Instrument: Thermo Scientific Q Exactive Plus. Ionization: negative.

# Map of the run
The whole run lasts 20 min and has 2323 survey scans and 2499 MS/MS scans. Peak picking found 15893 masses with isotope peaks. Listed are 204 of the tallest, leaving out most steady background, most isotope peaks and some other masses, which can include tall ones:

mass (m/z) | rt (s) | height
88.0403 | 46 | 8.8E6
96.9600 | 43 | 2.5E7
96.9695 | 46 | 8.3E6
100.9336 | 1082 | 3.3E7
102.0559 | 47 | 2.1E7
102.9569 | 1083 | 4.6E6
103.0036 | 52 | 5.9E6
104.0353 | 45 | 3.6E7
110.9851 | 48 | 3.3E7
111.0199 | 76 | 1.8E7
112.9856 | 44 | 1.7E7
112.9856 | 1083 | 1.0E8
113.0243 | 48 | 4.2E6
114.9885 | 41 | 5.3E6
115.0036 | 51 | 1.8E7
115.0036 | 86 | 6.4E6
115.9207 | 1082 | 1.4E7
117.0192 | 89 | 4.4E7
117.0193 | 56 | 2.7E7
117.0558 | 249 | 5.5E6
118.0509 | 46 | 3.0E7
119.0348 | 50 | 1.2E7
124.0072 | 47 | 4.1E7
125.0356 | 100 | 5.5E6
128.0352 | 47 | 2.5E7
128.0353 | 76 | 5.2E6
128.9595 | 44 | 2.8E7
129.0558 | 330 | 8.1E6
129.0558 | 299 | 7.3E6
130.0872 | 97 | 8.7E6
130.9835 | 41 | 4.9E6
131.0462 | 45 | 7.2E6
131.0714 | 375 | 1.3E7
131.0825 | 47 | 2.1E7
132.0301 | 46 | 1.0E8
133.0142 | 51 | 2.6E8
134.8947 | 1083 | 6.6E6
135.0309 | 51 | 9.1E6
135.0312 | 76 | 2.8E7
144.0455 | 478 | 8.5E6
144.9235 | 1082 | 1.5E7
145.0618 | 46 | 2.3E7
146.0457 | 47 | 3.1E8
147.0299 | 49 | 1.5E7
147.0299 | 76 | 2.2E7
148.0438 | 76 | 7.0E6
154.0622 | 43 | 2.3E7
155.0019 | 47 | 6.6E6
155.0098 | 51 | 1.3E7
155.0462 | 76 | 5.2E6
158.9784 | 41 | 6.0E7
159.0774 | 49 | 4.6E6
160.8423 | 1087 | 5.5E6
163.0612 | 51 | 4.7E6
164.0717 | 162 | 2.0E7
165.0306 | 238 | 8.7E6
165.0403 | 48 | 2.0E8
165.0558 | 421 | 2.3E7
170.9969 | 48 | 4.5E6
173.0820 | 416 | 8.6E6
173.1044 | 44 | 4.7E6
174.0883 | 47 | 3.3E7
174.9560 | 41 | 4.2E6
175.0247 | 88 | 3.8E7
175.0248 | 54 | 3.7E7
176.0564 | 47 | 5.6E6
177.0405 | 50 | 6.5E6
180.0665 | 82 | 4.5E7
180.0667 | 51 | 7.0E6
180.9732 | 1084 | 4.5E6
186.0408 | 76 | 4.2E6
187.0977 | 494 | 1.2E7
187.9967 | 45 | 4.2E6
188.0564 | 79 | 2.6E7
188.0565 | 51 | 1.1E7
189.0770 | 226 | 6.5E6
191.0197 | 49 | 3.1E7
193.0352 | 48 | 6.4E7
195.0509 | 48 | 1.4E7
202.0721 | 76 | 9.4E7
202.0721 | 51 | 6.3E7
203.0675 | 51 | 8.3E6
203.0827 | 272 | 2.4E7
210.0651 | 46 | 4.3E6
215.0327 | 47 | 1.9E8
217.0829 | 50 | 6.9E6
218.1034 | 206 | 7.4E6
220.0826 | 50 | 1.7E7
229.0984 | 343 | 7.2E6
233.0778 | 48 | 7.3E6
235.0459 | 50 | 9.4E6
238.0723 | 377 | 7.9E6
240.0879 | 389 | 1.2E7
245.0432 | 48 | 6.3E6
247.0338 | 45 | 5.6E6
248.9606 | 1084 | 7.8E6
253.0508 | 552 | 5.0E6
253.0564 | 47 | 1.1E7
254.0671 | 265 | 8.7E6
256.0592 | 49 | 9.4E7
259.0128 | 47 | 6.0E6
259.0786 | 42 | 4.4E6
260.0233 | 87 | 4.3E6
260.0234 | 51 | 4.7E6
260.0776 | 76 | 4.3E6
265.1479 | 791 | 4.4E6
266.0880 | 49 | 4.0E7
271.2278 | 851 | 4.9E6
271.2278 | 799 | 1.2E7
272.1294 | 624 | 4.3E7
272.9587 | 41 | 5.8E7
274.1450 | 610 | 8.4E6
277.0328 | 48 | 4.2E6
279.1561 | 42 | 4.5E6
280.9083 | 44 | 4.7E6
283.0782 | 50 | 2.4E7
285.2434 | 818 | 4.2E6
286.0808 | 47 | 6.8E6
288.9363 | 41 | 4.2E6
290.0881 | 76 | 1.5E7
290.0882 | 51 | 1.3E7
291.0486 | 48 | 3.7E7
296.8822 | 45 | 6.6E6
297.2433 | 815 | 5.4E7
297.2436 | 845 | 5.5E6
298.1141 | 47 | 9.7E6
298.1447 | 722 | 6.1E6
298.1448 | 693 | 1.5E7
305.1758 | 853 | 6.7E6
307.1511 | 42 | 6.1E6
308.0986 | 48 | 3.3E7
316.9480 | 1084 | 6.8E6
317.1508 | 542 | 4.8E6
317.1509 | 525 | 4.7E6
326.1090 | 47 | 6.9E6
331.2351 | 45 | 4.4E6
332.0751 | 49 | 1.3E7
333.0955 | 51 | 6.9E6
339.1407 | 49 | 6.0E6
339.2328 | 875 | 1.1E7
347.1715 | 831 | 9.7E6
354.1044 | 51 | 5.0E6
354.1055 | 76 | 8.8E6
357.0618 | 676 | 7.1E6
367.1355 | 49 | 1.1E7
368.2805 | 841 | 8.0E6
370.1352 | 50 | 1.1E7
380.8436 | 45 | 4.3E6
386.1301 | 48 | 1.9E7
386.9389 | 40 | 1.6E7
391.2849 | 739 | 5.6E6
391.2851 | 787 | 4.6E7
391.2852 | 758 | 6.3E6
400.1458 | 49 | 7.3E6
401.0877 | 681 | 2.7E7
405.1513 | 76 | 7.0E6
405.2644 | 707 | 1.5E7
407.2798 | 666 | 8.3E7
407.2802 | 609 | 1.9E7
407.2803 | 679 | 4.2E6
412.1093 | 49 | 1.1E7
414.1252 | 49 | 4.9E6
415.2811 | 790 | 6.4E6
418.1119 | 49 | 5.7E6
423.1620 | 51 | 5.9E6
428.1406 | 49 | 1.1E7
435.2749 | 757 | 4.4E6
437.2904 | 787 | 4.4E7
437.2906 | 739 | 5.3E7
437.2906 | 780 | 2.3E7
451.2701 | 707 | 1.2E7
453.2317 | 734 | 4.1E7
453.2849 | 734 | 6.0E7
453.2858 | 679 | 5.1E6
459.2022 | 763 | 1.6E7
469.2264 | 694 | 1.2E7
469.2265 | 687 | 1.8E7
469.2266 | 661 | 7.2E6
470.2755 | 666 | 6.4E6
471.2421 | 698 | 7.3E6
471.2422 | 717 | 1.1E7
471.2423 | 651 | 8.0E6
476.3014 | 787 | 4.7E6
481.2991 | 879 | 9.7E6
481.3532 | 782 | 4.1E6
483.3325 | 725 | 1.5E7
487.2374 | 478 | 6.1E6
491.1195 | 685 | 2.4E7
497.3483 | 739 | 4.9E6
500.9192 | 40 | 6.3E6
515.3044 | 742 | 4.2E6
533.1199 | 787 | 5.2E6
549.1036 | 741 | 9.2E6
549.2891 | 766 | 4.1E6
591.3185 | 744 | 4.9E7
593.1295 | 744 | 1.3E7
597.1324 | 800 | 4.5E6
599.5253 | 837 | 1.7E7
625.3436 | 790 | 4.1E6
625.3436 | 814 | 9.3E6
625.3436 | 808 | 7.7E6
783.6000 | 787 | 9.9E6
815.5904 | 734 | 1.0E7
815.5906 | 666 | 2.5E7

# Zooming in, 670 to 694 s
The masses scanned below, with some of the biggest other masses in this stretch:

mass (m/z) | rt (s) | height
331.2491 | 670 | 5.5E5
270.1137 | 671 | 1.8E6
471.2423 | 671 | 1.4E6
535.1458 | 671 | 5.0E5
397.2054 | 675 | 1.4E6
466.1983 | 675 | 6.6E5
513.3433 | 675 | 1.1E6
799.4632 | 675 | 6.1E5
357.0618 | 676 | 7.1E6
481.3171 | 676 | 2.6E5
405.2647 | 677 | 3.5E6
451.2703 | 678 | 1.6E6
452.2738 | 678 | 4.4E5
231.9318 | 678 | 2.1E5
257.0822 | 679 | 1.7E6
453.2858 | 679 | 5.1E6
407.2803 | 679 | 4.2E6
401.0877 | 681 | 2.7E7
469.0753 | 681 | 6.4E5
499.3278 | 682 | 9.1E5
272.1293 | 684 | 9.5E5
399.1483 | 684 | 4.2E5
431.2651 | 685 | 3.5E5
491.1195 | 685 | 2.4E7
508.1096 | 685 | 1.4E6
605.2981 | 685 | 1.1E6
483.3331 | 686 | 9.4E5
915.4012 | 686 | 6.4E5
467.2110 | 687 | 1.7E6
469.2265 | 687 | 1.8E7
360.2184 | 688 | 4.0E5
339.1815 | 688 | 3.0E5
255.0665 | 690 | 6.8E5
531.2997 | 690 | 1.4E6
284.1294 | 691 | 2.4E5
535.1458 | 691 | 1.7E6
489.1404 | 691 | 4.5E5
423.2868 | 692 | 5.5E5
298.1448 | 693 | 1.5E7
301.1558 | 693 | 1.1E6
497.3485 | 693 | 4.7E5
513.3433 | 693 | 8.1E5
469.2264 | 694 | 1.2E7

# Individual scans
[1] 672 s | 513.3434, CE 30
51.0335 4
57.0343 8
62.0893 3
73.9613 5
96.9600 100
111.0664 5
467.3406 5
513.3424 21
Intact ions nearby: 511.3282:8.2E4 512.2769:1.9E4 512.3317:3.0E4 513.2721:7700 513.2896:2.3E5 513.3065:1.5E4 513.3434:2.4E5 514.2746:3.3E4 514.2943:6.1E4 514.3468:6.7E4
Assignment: Ion formula C28H49O8-; adduct and structure open. A better scan would help confirm this. The spectrum may be mixed.

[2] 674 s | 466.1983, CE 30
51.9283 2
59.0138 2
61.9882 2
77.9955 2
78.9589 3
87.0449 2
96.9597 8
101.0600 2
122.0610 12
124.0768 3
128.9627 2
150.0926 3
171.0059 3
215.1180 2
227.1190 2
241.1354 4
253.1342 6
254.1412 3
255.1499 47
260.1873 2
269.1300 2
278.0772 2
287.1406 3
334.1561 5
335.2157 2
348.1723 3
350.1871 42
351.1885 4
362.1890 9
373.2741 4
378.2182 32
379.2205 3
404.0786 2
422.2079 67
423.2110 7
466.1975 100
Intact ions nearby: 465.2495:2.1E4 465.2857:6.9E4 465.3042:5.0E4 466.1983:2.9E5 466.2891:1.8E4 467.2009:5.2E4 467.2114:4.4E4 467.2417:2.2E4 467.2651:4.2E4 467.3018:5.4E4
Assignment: Likely formula C25H29N3O6 ([M-H]-, ion C25H28N3O6-). Estimated probability 0.97.
Peak formulas, by exact mass:
m/z 466.1975 C25H28N3O6- (precursor)
m/z 422.2079 C24H28N3O4- (loss of CO2)
m/z 378.2182 C23H28N3O2- (loss of C2O4)
m/z 362.1890 C24H26O3-•
m/z 350.1871 C21H24N3O2-
m/z 334.1561 C20H20N3O2-
m/z 287.1406 C16H19N2O3-
m/z 255.1499 C16H19N2O-
m/z 253.1342 C16H17N2O-
m/z 150.0926 C9H12NO-
m/z 122.0610 C7H8NO-

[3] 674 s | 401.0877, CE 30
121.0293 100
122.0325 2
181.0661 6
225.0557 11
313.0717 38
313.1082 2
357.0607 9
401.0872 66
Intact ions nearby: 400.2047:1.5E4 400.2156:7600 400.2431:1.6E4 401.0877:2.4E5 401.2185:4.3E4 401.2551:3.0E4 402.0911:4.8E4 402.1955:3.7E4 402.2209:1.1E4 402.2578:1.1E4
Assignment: Ion formula probably C20H17O9-. Estimated probability 0.66.
Peak formulas, by exact mass:
m/z 401.0872 C20H17O9- (precursor)
m/z 357.0607 C18H13O8- (loss of C2H4O)
m/z 313.0717 C17H13O6- (loss of C3H4O3)
m/z 225.0557 C14H9O3-
m/z 181.0661 C13H9O-
m/z 121.0293 C7H5O2-
Candidates for C20H18O9 [M-H]-, with the chance of each:
0.34 O=C(O)c1ccc(C(=O)OCCOC(=O)c2ccc(C(=O)OCCO)cc2)cc1
0.08 O=C(O)c1ccc(C(=O)OCCOCCOC(=O)c2ccc(C(=O)O)cc2)cc1
0.58 none of these

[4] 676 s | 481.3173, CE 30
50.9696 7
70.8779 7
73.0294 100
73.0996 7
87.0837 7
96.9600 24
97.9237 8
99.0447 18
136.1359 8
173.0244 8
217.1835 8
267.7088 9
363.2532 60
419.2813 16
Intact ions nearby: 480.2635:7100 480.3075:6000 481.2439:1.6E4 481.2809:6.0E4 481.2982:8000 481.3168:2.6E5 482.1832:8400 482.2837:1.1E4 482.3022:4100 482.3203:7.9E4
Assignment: Tentative formulas, best first: C27H45O7- 0.86. Assuming C27H45O7-: assigned ions: 419.2813 C25H39O5-, 363.2532 C22H35O4-, 99.0447 C5H7O2-, 73.0294 C3H5O2-.

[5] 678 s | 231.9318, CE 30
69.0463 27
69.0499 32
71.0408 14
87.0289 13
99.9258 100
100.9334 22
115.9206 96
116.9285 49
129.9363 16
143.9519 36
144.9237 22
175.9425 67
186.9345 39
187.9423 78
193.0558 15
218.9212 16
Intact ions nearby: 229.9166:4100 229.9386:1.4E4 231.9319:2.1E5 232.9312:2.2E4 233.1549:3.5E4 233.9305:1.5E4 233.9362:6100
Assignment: Likely inorganic or metal-containing ion. Estimated probability 0.80.

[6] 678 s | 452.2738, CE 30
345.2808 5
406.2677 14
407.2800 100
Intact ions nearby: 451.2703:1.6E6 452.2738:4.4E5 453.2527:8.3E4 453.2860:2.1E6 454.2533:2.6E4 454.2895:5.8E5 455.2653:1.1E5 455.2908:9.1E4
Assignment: Ion formula C25H39O7-; adduct and structure open. The selected precursor is its M+1 isotope peak. Estimated probability 0.96.

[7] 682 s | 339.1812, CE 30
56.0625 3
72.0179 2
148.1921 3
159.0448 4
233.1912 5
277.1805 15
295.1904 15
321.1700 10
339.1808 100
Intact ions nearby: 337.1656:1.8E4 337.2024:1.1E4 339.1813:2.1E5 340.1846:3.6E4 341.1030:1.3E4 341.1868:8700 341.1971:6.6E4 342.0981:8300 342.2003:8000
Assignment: Likely formula C18H28O6 ([M-H]-, ion C18H27O6-). Estimated probability 0.97.
Peak formulas, by exact mass:
m/z 339.1808 C18H27O6- (precursor)
m/z 321.1700 C18H25O5- (loss of H2O)
m/z 295.1904 C17H27O4- (loss of CO2)
m/z 277.1805 C17H25O3- (loss of CH2O3)
m/z 233.1912 C16H25O-
m/z 159.0448 C10H7O2-

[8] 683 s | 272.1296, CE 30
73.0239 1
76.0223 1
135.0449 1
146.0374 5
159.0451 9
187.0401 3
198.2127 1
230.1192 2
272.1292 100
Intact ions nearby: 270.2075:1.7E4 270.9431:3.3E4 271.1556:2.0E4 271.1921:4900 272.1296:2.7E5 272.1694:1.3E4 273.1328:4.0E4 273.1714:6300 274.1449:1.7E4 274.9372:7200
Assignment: Likely formula C16H19NO3 ([M-H]-, ion C16H18NO3-). Estimated probability 0.98.
Peak formulas, by exact mass:
m/z 272.1292 C16H18NO3- (precursor)
m/z 230.1192 C14H16NO2- (loss of C2H2O)
m/z 187.0401 C11H7O3- (loss of C5H11N)
m/z 159.0451 C10H7O2-
m/z 146.0374 C9H6O2-•
m/z 135.0449 C8H7O2-
Candidates for C16H19NO3 [M-H]-, with the chance of each:
0.24 O=C(C=CC=Cc1ccc(O)c(O)c1)N1CCCCC1
0.76 none of these

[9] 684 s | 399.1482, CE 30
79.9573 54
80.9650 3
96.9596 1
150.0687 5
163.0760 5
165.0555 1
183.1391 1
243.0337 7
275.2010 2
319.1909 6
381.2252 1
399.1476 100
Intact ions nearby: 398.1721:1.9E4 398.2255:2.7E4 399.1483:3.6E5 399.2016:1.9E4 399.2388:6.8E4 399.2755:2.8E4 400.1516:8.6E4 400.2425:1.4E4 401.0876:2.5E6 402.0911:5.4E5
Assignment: Likely formula C19H28O7S ([M-H]-, ion C19H27O7S-). Estimated probability 0.98. Class: Benzopyrans.
Peak formulas, by exact mass:
m/z 399.1476 C19H27O7S- (precursor)
m/z 319.1909 C19H27O4- (loss of SO3)
m/z 243.0337 C10H11O5S-
m/z 163.0760 C10H11O2-
m/z 80.9650 HO3S-
Candidates for C19H28O7S [M-H]-, with the chance of each:
0.23 Cc1c(C)c2c(c(C)c1OS(=O)(=O)O)CCC(C)(CCCC(C)C(=O)O)O2 (in silico)
0.77 none of these

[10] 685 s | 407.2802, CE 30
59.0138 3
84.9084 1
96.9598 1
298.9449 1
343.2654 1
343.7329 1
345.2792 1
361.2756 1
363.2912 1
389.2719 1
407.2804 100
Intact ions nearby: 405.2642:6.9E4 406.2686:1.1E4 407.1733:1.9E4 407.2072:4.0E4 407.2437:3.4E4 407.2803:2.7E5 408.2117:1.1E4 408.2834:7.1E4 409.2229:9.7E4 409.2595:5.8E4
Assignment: Ion formula C24H39O5-; adduct and structure open. Estimated probability 0.99. Class: Steroids and steroid derivatives.
Peak formulas, by exact mass:
m/z 407.2804 C24H39O5- (precursor)
m/z 363.2912 C23H39O3- (loss of CO2)
m/z 361.2756 C23H37O3- (loss of CH2O2)
m/z 345.2792 C23H37O2- (loss of CH2O3)
m/z 59.0138 C2H3O2-

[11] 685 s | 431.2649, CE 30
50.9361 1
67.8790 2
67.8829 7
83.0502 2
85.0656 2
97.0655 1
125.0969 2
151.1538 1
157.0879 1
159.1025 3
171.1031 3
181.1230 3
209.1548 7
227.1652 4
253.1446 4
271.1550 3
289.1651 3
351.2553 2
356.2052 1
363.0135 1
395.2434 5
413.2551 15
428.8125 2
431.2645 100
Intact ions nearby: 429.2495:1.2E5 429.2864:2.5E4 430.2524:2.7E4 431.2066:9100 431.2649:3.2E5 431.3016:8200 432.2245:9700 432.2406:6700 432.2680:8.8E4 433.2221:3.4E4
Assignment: Ion formula probably C22H39O8-. Estimated probability 0.79.
Peak formulas, by exact mass:
m/z 431.2645 C22H39O8- (precursor)
m/z 413.2551 C22H37O7- (loss of H2O)
m/z 395.2434 C22H35O6- (loss of 2 H2O)
m/z 289.1651 C14H25O6-
m/z 271.1550 C14H23O5-
m/z 253.1446 C14H21O4-
m/z 227.1652 C13H23O3-
m/z 209.1548 C13H21O2-
m/z 181.1230 C11H17O2-
m/z 171.1031 C9H15O3-
m/z 159.1025 C8H15O3-
m/z 125.0969 C8H13O-
m/z 97.0655 C6H9O-
m/z 85.0656 C5H9O-
m/z 83.0502 C5H7O-

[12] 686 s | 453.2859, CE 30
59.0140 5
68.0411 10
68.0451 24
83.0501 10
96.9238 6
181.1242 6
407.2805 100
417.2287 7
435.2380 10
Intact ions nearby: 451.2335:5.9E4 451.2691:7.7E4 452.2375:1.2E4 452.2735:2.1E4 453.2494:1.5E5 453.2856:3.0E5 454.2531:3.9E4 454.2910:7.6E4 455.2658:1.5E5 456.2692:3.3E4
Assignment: Ion formula C25H41O7-; adduct and structure open. Estimated probability 1.00. Class: Steroids and steroid derivatives.
Peak formulas, by exact mass:
m/z 407.2805 C24H39O5- (loss of CH2O2)
m/z 181.1242 C11H17O2-
m/z 83.0501 C5H7O-
m/z 59.0140 C2H3O2-

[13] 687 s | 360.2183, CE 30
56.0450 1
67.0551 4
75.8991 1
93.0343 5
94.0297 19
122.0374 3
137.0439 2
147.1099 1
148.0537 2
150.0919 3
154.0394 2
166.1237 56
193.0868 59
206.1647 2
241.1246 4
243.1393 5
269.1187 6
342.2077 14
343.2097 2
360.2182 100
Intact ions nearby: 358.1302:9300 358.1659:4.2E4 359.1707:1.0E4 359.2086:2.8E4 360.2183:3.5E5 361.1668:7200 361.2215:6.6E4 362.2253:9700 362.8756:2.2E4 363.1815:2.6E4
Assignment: Ion formula probably C21H30NO4-. Estimated probability 0.79.
Peak formulas, by exact mass:
m/z 360.2182 C21H30NO4- (precursor)
m/z 342.2077 C21H28NO3- (loss of H2O)
m/z 243.1393 C16H19O2-
m/z 193.0868 C11H13O3-
m/z 166.1237 C10H16NO-
m/z 150.0919 C9H12NO-
m/z 94.0297 C5H4NO-
m/z 93.0343 C6H5O-
m/z 67.0551 C5H7-

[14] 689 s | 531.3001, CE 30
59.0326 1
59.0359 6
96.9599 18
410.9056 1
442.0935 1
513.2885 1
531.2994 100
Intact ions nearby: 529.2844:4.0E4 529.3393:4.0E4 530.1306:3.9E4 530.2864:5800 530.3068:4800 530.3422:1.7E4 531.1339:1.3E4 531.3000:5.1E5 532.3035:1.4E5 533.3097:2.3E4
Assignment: Likely formula C27H48O8S ([M-H]-, ion C27H47O8S-). Estimated probability 0.95. Class: Steroids and steroid derivatives.
Peak formulas, by exact mass:
m/z 531.2994 C27H47O8S- (precursor)
m/z 96.9599 HO4S-
Candidates for C27H48O8S [M-H]-, with the chance of each:
0.15 CC(C)C(O)CCC(C)C1CC(OS(=O)(=O)O)C2C3CC(O)C4(O)CC(O)CCC4(C)C3CCC12C
0.09 5b-Cyprinol sulfate, CC(CCCC(CO)COS(=O)(=O)O)C1CCC2C3C(O)CC4CC(O)CCC4(C)C3CC(O)C12C
0.07 CC(C)CCCC(C)C1C(OS(=O)(=O)O)C(O)C2C3CC(O)C4(O)CC(O)CCC4(C)C3CCC21C
0.04 CC(CCCC(C)C1CC(O)C2C3CC(O)C4(O)CC(O)CCC4(C)C3CCC12C)COS(=O)(=O)O
0.04 CC(CO)CCCC(C)C1CC(OS(=O)(=O)O)C2C3CC(O)C4(O)CC(O)CCC4(C)C3CCC12C
0.61 none of these

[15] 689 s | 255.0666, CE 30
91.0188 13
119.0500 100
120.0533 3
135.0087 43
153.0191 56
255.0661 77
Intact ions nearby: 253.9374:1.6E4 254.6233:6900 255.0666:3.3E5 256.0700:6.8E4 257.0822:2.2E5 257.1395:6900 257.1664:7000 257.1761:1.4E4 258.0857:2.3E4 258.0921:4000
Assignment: Ion formula C15H11O4-; adduct and structure open. Estimated probability 1.00.
Peak formulas, by exact mass:
m/z 255.0661 C15H11O4- (precursor)
m/z 153.0191 C7H5O4-
m/z 119.0500 C8H7O-

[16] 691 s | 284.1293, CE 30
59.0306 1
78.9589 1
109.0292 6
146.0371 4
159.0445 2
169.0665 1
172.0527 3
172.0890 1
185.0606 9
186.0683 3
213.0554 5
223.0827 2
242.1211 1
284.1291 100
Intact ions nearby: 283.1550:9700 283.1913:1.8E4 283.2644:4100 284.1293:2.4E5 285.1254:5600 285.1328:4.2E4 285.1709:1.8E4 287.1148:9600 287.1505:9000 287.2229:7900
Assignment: Likely formula C17H19NO3 ([M-H]-, ion C17H18NO3-). Estimated probability 0.96.
Peak formulas, by exact mass:
m/z 284.1291 C17H18NO3- (precursor)
m/z 213.0554 C13H9O3- (loss of C4H9N)
m/z 186.0683 C12H10O2-•
m/z 185.0606 C12H9O2- (loss of C5H9NO)
m/z 172.0890 C12H12O-•
m/z 172.0527 C11H8O2-•
m/z 169.0665 C12H9O-
m/z 159.0445 C10H7O2-
m/z 146.0371 C9H6O2-•
m/z 109.0292 C6H5O2-
Candidates for C17H19NO3 [M-H]-, with the chance of each:
0.14 O=C(C=CC=CC=Cc1ccc(O)c(O)c1)N1CCCC1 (in silico)
0.86 none of these

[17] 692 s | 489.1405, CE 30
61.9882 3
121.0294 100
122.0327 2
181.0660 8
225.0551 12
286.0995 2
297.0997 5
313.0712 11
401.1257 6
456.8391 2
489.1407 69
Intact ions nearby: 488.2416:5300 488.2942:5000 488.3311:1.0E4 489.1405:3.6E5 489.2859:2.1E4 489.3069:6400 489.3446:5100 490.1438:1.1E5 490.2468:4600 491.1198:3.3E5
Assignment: Ion formula C24H25O11-; adduct and structure open. Estimated probability 0.97.
Peak formulas, by exact mass:
m/z 489.1407 C24H25O11- (precursor)
m/z 313.0712 C17H13O6-
m/z 225.0551 C14H9O3-
m/z 181.0660 C13H9O-
m/z 121.0294 C7H5O2-
Candidates for C24H26O11 [M-H]-, with the chance of each:
0.13 O=C(OCCO)c1ccc(C(=O)OCCOC(=O)c2ccc(C(=O)OCCOCCO)cc2)cc1
0.87 none of these

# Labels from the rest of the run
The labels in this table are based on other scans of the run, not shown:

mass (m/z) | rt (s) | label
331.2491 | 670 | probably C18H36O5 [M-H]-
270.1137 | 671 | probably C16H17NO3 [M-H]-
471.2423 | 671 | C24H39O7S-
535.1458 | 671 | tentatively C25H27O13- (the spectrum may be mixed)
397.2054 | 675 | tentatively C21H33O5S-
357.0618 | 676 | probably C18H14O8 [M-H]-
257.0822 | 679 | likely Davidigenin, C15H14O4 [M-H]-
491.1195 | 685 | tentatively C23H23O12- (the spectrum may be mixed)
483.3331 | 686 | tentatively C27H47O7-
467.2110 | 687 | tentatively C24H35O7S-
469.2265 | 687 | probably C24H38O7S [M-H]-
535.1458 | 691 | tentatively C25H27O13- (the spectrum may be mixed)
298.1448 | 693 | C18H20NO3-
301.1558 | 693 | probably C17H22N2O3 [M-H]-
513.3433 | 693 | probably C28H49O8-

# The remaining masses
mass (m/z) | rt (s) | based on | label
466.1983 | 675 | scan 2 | probably C25H29N3O6 [M-H]-
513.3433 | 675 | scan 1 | probably C28H49O8- (the spectrum may be mixed)
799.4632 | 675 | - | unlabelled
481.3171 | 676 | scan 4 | unlabelled
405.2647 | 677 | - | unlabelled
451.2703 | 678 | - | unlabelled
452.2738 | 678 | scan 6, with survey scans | probably an isotope peak of 451.2703
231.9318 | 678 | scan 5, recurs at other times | probably an inorganic or metal-containing ion (perhaps background, or a peak's tail)
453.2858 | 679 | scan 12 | C25H41O7-
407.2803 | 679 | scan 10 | C24H39O5-
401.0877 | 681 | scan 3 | tentatively C20H17O9-
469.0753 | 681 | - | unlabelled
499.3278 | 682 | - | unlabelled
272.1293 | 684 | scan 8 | probably C16H19NO3 [M-H]-
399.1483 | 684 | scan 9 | probably C19H28O7S [M-H]-
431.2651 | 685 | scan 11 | tentatively C22H39O8-
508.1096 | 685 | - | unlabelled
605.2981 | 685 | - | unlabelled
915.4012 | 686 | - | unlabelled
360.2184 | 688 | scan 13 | tentatively C21H30NO4-
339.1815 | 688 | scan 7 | probably C18H28O6 [M-H]-
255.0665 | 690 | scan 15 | C15H11O4-
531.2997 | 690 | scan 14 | probably C27H48O8S [M-H]-
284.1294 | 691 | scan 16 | probably C17H19NO3 [M-H]-
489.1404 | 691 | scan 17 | C24H25O11-
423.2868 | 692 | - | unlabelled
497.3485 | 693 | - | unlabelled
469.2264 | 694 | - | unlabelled